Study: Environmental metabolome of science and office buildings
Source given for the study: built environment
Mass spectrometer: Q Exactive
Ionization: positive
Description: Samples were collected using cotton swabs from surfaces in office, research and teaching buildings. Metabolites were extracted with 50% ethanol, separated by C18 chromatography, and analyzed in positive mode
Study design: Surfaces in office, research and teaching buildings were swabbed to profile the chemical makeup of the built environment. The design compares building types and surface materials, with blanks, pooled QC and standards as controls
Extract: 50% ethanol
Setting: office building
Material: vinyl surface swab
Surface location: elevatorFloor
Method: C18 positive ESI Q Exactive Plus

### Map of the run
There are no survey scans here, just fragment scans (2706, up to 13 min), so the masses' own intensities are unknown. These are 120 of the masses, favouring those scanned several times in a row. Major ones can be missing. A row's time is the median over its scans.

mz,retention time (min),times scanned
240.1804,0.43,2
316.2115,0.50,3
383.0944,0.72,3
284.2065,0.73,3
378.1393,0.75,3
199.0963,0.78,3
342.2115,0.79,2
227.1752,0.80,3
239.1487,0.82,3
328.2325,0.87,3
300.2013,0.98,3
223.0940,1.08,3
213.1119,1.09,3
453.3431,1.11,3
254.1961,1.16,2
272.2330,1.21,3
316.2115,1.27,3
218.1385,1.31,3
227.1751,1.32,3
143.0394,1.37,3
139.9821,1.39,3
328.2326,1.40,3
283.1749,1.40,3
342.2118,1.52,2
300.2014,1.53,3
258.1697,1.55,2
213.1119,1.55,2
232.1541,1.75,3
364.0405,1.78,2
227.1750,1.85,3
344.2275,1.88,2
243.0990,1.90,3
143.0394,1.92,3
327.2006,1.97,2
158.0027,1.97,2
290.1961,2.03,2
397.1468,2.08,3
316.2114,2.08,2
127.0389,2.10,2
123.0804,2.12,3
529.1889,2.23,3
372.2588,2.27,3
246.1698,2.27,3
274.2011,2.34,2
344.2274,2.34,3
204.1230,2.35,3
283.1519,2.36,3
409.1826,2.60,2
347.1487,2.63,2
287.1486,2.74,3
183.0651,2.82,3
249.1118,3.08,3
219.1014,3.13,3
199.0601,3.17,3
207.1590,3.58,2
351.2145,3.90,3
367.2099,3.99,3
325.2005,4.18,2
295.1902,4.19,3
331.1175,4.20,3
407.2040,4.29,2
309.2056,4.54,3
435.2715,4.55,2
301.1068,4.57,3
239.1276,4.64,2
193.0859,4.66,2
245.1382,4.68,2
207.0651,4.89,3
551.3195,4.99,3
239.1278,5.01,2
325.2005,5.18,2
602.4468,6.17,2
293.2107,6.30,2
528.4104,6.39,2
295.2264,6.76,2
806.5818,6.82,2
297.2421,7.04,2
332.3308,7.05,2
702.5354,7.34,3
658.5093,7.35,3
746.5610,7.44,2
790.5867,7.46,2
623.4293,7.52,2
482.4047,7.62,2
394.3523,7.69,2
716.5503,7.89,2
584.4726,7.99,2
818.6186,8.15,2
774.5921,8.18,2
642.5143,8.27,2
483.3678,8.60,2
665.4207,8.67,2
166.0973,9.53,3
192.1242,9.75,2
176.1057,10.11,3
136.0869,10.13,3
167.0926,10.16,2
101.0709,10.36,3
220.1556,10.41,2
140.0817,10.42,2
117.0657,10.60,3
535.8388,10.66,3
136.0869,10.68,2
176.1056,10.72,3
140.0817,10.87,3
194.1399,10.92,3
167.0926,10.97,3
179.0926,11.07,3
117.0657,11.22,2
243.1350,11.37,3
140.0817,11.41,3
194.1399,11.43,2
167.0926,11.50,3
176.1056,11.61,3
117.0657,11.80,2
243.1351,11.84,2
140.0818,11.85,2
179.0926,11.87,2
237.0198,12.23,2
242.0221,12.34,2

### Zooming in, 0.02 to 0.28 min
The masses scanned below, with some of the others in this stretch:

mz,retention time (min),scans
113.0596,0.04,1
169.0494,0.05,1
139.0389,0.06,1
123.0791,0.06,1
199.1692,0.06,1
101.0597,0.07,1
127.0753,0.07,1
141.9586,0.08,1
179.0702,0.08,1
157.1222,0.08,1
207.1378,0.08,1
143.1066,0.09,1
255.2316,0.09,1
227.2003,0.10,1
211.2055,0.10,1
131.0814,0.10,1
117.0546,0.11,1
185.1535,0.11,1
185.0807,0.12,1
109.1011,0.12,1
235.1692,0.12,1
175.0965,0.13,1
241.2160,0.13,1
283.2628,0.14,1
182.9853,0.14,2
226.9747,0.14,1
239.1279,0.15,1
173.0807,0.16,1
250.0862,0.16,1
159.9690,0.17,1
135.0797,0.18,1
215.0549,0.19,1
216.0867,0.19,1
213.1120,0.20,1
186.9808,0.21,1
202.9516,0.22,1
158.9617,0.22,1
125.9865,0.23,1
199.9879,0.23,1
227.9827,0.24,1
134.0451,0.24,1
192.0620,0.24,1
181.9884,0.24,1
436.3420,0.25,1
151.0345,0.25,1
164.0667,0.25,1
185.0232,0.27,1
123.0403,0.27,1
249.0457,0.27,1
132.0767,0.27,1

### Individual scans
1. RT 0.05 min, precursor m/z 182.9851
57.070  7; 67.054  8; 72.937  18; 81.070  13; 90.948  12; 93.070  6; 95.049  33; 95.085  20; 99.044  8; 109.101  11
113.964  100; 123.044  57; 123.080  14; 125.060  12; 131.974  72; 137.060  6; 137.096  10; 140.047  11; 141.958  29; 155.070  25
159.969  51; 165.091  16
Reads as iron adduct ion (FeC5H7N2O2+). (p = 0.88)

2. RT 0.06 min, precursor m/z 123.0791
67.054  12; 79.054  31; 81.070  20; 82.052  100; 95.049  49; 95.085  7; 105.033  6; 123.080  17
Composition C8H11O+; not identified further. (p = 0.92).
Peak formulas, by exact mass:
  123.080 C8H11O+ precursor
  95.085 C7H11+
  95.049 C6H7O+
  81.070 C6H9+
  79.054 C6H7+
  67.054 C5H7+

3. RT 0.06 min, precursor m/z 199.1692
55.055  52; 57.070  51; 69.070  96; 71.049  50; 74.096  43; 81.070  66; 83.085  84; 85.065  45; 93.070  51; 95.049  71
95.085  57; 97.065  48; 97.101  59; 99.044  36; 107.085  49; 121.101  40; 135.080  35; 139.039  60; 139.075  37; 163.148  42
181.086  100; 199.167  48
Ion C12H23O2+, likely [M+H]+ of C12H22O2; structure open. (p = 0.85).
Ranked candidates for C12H22O2 [M+H]+:
  14% 5-Dodecanolide, CCCCCCCC1CCCC(=O)O1
  4% 3Z-Decenyl acetate, CCCCCCC=CCCOC(C)=O
  82% other
Peak formulas, by exact mass:
  163.148 C12H19+
  121.101 C9H13+
  107.085 C8H11+
  99.044 C5H7O2+
  97.101 C7H13+
  97.065 C6H9O+
  95.085 C7H11+
  95.049 C6H7O+
  93.070 C7H9+
  85.065 C5H9O+
  83.085 C6H11+
  81.070 C6H9+
  71.049 C4H7O+
  69.070 C5H9+
  57.070 C4H9+
  55.055 C4H7+

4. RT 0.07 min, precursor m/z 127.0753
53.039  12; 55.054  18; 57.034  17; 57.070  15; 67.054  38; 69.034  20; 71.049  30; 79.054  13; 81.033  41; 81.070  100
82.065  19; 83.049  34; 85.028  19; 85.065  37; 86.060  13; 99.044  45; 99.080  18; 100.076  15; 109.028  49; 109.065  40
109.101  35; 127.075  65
Ion C7H11O2+, likely [M+H]+ of C7H10O2; structure open. (p = 0.81).
Peak formulas, by exact mass:
  127.075 C7H11O2+ precursor
  109.065 C7H9O+
  99.080 C6H11O+
  99.044 C5H7O2+
  85.065 C5H9O+
  85.028 C4H5O2+
  83.049 C5H7O+
  81.070 C6H9+
  81.033 C5H5O+
  79.054 C6H7+
  71.049 C4H7O+
  69.034 C4H5O+
  67.054 C5H7+
  57.070 C4H9+
  57.034 C3H5O+
  55.054 C4H7+
  53.039 C4H5+

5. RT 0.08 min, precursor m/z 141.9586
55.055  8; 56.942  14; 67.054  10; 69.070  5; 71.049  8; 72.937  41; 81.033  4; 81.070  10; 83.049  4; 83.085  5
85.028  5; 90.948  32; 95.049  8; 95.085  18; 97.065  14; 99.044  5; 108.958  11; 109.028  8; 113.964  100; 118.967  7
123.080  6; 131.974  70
Reads as inorganic or metal-containing ion. (p = 0.80)

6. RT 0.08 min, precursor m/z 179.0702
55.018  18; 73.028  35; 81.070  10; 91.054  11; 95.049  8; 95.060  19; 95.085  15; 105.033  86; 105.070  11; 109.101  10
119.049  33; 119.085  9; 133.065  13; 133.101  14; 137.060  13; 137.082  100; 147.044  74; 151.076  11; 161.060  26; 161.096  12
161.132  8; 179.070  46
Composition C10H11O3+; not identified further. (p = 1.00).
Peak formulas, by exact mass:
  179.070 C10H11O3+ precursor
  161.060 C10H9O2+
  151.076 C9H11O2+
  147.044 C9H7O2+
  137.060 C8H9O2+
  133.065 C9H9O+
  119.049 C8H7O+
  105.070 C8H9+
  105.033 C7H5O+
  95.085 C7H11+
  95.049 C6H7O+
  91.054 C7H7+
  81.070 C6H9+
  73.028 C3H5O2+
  55.018 C3H3O+

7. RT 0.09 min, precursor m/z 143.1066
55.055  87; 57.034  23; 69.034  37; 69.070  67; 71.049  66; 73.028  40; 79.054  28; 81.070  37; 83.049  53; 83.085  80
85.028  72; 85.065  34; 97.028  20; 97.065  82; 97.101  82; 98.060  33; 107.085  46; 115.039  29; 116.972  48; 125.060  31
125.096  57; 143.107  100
Losses from the precursor: H2O to 125.096, CH2O2 to 97.101, C2H6O to 97.065, C2H4O2 to 83.085. Low-mass fragments fit 125.096 C8H13O+, 98.060 C5H8NO+, 97.101 C7H13+, 97.065 C6H9O+, 85.065 C5H9O+, 85.028 C4H5O2+, 83.085 C6H11+, 83.049 C5H7O+, 81.070 C6H9+, 73.028 C3H5O2+, 71.049 C4H7O+, 69.070 C5H9+, 69.034 C4H5O+, 57.034 C3H5O+, 55.055 C4H7+.

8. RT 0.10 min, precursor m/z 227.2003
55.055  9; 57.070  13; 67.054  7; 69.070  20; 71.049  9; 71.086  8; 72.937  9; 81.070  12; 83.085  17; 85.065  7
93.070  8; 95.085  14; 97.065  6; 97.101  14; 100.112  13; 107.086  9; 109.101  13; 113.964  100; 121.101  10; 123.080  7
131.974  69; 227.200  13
Ion C14H27O2+, likely [M+H]+ of C14H26O2; structure open. Much of the strong signal is not assigned to this ion.

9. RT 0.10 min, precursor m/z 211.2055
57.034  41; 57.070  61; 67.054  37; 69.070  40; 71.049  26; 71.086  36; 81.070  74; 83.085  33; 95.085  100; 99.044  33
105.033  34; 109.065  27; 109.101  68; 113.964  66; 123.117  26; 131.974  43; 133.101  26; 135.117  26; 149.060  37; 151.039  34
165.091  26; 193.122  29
Composition C14H27O+; not identified further.

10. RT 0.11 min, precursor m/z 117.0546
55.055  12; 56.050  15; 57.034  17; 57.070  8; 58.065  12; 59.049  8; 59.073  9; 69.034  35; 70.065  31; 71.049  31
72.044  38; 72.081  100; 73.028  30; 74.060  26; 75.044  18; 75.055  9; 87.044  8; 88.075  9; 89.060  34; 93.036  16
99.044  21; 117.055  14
Losses from the precursor: H2O to 99.044, CO to 89.060, C2H2O to 75.044, CH2O2 to 71.049. Low-mass fragments fit 99.044 C5H7O2+, 89.060 C4H9O2+, 87.044 C4H7O2+, 75.055 C2H7N2O+, 75.044 C3H7O2+, 73.028 C3H5O2+, 72.044 C3H6NO+, 71.049 C4H7O+, 69.034 C4H5O+, 59.049 C3H7O+, 57.070 C4H9+, 57.034 C3H5O+, 56.050 C3H6N+, 55.055 C4H7+. Possible markers: 89.060 (polyethylene glycol unit).

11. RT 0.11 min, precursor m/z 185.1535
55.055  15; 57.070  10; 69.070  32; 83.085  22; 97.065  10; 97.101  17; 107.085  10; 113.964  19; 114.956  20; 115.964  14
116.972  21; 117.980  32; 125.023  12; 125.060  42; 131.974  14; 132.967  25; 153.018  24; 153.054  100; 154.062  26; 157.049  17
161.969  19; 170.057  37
Ion C11H21O2+, likely [M+H]+ of C11H20O2; structure open. Much of the strong signal is not assigned to this ion.

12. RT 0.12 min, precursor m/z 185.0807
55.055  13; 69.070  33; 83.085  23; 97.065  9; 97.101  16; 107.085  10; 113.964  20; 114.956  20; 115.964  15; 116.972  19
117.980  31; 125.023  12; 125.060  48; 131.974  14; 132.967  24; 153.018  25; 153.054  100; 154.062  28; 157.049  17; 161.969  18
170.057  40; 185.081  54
Ion C9H13O4+, likely [M+H]+ of C9H12O4; structure open. (p = 0.73).
Peak formulas, by exact mass:
  185.081 C9H13O4+ precursor
  170.057 C8H10O4+•
  157.049 C7H9O4+
  154.062 C8H10O3+•
  153.054 C8H9O3+
  125.060 C7H9O2+
  125.023 C6H5O3+
  107.085 C8H11+
  97.101 C7H13+
  97.065 C6H9O+
  83.085 C6H11+
  69.070 C5H9+
  55.055 C4H7+

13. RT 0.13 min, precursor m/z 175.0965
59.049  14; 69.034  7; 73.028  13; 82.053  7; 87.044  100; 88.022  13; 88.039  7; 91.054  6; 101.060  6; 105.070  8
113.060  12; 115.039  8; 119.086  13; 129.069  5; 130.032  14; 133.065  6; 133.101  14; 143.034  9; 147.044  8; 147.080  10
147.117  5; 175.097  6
Ion formula probably C8H15O4+. (p = 0.78).
Peak formulas, by exact mass:
  175.097 C8H15O4+ precursor
  115.039 C5H7O3+
  113.060 C6H9O2+
  101.060 C5H9O2+
  91.054 C7H7+
  87.044 C4H7O2+
  73.028 C3H5O2+
  69.034 C4H5O+
  59.049 C3H7O+

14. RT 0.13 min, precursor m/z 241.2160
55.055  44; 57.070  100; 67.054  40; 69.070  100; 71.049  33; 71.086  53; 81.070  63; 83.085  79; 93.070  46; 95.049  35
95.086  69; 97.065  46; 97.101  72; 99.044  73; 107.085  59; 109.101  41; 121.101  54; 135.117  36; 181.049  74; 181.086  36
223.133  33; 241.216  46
Ion C15H29O2+, likely [M+H]+ of C15H28O2; structure open. (p = 0.95).
Peak formulas, by exact mass:
  241.216 C15H29O2+ precursor
  121.101 C9H13+
  109.101 C8H13+
  107.085 C8H11+
  99.044 C5H7O2+
  97.101 C7H13+
  97.065 C6H9O+
  95.086 C7H11+
  95.049 C6H7O+
  93.070 C7H9+
  83.085 C6H11+
  81.070 C6H9+
  71.086 C5H11+
  71.049 C4H7O+
  69.070 C5H9+
  67.054 C5H7+
  57.070 C4H9+
  55.055 C4H7+

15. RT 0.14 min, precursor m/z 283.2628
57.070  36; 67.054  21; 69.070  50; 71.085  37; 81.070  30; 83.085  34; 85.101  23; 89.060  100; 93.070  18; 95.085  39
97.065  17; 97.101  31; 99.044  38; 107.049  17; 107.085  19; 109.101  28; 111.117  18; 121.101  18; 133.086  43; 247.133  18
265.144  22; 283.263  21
Ion C18H35O2+, likely [M+H]+ of C18H34O2; structure open. (p = 0.78).
Peak formulas, by exact mass:
  283.263 C18H35O2+ precursor
  121.101 C9H13+
  111.117 C8H15+
  109.101 C8H13+
  107.085 C8H11+
  99.044 C5H7O2+
  97.101 C7H13+
  97.065 C6H9O+
  95.085 C7H11+
  93.070 C7H9+
  85.101 C6H13+
  83.085 C6H11+
  81.070 C6H9+
  71.085 C5H11+
  69.070 C5H9+
  67.054 C5H7+
  57.070 C4H9+

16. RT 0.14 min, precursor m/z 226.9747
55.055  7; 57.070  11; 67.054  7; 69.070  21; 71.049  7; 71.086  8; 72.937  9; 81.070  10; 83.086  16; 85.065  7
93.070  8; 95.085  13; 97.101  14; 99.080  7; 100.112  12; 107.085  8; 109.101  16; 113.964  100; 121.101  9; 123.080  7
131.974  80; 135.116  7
Reads as iron adduct ion (FeC6H7N2O4+). (p = 0.68)

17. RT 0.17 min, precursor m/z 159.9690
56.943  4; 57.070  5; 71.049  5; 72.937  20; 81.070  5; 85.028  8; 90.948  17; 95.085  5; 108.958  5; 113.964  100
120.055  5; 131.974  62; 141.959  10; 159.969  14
Reads as iron adduct ion (FeC3H6NO3+). (p = 0.97)

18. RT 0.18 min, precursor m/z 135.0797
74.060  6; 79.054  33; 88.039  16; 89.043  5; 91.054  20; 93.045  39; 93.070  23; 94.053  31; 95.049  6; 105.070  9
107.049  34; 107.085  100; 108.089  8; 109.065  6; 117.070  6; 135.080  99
Ion formula probably C9H11O+. A better scan would help confirm this. (p = 0.86).
Peak formulas, by exact mass:
  135.080 C9H11O+ precursor
  117.070 C9H9+
  109.065 C7H9O+
  107.085 C8H11+
  107.049 C7H7O+
  105.070 C8H9+
  93.070 C7H9+
  91.054 C7H7+
  79.054 C6H7+

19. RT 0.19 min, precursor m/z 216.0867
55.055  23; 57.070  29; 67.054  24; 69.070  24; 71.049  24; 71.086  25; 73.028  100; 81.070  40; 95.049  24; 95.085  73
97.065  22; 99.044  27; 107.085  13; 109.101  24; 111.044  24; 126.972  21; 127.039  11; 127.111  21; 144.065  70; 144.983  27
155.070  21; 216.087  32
Composition C9H14NO5+; not identified further. (p = 0.90).
Peak formulas, by exact mass:
  216.087 C9H14NO5+ precursor
  155.070 C8H11O3+
  127.039 C6H7O3+
  111.044 C6H7O2+
  109.101 C8H13+
  107.085 C8H11+
  99.044 C5H7O2+
  97.065 C6H9O+
  95.085 C7H11+
  95.049 C6H7O+
  81.070 C6H9+
  73.028 C3H5O2+
  71.086 C5H11+
  71.049 C4H7O+
  69.070 C5H9+
  67.054 C5H7+
  57.070 C4H9+
  55.055 C4H7+

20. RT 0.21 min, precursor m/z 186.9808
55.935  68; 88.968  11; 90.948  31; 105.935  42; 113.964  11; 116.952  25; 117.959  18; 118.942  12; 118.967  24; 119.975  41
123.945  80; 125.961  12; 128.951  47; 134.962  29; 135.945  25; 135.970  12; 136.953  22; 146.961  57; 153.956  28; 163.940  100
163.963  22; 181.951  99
Reads as inorganic or metal-containing ion. (p = 0.80)

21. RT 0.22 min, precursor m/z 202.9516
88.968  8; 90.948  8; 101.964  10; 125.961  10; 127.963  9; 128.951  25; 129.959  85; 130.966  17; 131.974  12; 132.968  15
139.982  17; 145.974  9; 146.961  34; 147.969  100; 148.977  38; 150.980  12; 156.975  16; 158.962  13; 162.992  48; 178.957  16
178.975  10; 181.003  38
Reads as inorganic or metal-containing ion. (p = 0.80)

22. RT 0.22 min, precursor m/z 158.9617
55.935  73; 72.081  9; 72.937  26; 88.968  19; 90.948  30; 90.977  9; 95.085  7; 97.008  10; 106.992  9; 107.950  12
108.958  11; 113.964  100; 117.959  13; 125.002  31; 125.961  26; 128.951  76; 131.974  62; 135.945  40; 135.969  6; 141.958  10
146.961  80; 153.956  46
Reads as salt cluster ion. (p = 0.80)

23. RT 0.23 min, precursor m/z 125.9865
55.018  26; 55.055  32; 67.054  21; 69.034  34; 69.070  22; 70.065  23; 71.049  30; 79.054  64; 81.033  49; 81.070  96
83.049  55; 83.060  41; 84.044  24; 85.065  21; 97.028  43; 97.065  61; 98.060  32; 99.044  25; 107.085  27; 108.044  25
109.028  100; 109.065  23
Reads as inorganic or metal-containing ion. A better scan would help confirm this. (p = 0.68)

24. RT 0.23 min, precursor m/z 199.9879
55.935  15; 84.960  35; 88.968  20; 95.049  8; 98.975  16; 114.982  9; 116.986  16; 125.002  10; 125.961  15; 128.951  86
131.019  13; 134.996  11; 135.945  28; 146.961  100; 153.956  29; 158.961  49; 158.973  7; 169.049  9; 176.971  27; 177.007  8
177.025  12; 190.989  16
Reads as iron adduct ion (FeC5H8N2O3+). (p = 0.94)

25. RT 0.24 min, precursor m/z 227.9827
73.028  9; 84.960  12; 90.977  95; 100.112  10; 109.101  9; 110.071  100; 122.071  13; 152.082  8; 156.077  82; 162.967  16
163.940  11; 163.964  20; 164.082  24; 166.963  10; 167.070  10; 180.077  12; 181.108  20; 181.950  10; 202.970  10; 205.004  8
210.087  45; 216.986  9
Reads as inorganic or metal-containing ion. A better scan would help confirm this. (p = 0.78)

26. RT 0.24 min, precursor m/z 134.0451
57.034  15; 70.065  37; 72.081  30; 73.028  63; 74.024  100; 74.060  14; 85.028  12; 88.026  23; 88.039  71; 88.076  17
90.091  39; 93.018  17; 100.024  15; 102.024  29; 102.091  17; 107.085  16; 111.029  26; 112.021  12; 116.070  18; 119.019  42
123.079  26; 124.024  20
[M+H]+ of C4H7NO4; a weak lead is Aspartic acid, NC(CC(=O)O)C(=O)O or something close to it.

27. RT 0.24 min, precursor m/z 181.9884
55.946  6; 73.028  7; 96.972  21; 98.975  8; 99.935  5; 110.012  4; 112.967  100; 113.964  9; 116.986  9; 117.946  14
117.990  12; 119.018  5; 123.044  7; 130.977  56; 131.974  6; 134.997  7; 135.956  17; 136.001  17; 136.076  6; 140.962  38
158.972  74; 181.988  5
Reads as inorganic or metal-containing ion. A better scan would help confirm this. (p = 0.78)

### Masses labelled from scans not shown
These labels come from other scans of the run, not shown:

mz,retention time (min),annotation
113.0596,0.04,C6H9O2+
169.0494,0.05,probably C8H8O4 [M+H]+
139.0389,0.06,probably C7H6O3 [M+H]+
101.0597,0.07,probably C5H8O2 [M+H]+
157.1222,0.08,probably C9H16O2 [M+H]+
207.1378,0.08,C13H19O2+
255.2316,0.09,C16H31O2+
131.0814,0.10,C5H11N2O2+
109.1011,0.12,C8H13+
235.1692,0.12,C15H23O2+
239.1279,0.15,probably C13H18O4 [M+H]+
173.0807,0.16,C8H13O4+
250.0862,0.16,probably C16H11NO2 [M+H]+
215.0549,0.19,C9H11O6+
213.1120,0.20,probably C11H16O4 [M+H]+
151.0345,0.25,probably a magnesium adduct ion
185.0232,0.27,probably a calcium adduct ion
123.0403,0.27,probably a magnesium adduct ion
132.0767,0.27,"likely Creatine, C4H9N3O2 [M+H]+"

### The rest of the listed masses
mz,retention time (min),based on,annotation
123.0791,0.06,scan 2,C8H11O+
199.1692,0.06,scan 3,probably C12H22O2 [M+H]+
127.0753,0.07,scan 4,probably C7H10O2 [M+H]+
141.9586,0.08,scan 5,probably an inorganic or metal-containing ion
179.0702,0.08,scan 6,C10H11O3+
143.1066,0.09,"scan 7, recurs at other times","not assigned (perhaps background, or a peak's tail)"
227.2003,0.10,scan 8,probably C14H26O2 [M+H]+ (the spectrum may be mixed)
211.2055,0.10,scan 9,probably C14H27O+
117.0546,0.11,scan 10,not assigned
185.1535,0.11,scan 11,probably C11H20O2 [M+H]+ (the spectrum may be mixed)
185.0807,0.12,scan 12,probably C9H12O4 [M+H]+
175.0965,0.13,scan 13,tentatively C8H15O4+
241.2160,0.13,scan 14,probably C15H28O2 [M+H]+
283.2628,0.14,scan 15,probably C18H34O2 [M+H]+
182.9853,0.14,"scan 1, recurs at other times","probably an iron adduct ion (perhaps background, or a peak's tail)"
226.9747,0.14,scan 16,probably an iron adduct ion
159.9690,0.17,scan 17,probably an iron adduct ion
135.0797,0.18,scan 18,tentatively C9H11O+
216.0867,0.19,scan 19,C9H14NO5+
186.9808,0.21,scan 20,probably an inorganic or metal-containing ion
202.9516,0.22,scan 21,probably an inorganic or metal-containing ion
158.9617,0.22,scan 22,probably a salt cluster ion
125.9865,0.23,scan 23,probably an inorganic or metal-containing ion
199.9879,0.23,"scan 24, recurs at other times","probably an iron adduct ion (perhaps background, or a peak's tail)"
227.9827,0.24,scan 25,probably an inorganic or metal-containing ion
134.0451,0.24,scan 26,"tentatively Aspartic acid or an isomer, C4H7NO4 [M+H]+"
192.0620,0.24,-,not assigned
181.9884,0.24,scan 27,probably an inorganic or metal-containing ion
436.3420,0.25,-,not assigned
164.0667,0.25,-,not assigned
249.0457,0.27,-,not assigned